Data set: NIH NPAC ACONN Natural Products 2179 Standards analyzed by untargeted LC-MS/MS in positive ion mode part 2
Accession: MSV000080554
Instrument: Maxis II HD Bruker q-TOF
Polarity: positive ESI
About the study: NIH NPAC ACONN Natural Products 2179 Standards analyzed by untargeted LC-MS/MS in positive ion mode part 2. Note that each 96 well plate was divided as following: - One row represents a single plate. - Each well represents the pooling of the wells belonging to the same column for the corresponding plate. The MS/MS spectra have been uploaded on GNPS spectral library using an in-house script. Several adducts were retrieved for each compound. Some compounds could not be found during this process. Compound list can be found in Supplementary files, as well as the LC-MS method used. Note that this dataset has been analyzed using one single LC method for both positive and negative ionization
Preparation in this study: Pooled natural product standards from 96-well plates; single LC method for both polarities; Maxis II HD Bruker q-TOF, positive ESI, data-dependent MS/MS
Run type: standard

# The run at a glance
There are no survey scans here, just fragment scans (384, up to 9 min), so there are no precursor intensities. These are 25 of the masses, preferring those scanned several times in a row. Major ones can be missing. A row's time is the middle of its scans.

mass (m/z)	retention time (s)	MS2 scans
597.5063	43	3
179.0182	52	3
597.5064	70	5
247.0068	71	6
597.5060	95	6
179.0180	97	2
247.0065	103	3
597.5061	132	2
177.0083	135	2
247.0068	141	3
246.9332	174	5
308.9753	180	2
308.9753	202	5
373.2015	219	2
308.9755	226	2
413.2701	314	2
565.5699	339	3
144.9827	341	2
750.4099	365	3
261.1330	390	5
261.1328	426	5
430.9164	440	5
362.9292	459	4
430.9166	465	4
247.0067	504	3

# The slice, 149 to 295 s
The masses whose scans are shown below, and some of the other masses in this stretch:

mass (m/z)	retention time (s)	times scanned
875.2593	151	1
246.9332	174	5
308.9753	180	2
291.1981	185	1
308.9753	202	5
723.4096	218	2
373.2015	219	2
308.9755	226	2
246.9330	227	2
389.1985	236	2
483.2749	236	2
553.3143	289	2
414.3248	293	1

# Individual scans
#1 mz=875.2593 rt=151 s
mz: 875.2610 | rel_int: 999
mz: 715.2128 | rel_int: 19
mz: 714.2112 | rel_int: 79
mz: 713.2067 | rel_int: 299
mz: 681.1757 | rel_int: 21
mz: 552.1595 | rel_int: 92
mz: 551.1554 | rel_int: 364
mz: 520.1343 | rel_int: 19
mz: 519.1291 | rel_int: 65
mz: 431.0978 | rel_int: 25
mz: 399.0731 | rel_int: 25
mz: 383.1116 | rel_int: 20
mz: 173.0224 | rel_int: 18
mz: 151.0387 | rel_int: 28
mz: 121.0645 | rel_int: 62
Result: [M+Na]+ of C39H48O21: COC(=O)C1=COC(OC2OC(CO)C(O)C(O)C2O)C(=CCOC(=O)c2ccc(OC3OC(CO)C(O)C(O)C3O)c(OC)c2)C1CC(=O)OCCc1ccc(O)cc1, or an isomer much like it.

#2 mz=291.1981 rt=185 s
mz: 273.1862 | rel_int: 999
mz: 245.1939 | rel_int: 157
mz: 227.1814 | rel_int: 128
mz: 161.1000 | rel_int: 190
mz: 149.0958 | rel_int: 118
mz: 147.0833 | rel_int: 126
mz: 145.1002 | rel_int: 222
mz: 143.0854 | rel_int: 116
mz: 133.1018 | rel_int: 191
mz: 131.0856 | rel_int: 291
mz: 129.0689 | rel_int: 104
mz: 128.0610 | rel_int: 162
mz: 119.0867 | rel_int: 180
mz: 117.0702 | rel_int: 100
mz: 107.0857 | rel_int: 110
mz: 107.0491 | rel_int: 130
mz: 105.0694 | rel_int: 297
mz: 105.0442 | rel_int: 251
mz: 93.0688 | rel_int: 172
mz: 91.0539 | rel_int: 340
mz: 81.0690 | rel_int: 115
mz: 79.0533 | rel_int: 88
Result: The ion is C18H27O3+.
Ranked candidates:
  CCCCCC1C(=O)C=CC1C=CC(O)CCCCC(=O)O as [M+H-H2O]+ 0.25
  CCC(O)C=CC1=C(CCCCCCCC(=O)O)CCC1=O as [M+H-H2O]+ 0.11
  CCC(O)C=CC1C=CC(=O)C1CCCCCCCC(=O)O as [M+H-H2O]+ 0.08
  CCC=CC=C1C(=O)C=CC1CCCCCCCC(=O)O as [M+H]+ 0.06
  CCC=CCC1=C(CCCCCCCC(=O)O)CC(O)C1=O as [M+H-H2O]+ 0.04
  not listed 0.46

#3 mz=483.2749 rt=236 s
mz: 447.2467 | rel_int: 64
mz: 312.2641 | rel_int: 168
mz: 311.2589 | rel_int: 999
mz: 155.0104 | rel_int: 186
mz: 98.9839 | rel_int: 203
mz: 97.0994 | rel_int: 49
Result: Ion C22H44O9P+, likely [M+H]+ of C22H43O9P; structure open.

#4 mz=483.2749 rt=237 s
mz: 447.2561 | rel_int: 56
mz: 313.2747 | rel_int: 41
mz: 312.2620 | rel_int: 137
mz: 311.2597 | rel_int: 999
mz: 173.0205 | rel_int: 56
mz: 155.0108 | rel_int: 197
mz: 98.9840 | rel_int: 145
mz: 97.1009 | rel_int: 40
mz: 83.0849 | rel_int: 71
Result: Ion C22H44O9P+, likely [M+H]+ of C22H43O9P; structure open. Likely class: Glycerophospholipids.

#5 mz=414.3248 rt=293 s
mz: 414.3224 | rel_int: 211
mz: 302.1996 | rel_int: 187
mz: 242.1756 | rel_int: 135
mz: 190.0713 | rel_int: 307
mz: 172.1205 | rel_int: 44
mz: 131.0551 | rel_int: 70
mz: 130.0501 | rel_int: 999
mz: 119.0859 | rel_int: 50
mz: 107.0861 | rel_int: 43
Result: Ion C23H44NO5+, likely [M+H]+ of C23H43NO5; structure open.

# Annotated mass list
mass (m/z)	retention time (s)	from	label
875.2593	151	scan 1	COC(=O)C1=COC(OC2OC(CO)C(O)C(O)C2O)C(=CCOC(=O)c2ccc(OC3OC(CO)C(O)C(O)C3O)c(OC)c2)C1CC(=O)OCCc1ccc(O)cc1 or an isomer, C39H48O21 [M+Na]+
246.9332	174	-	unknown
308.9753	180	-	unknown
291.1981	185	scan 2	C18H27O3+
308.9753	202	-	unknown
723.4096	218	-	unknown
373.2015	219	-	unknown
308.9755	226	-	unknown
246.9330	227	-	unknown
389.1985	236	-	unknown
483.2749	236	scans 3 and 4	probably C22H43O9P [M+H]+
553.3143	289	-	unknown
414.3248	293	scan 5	probably C23H43NO5 [M+H]+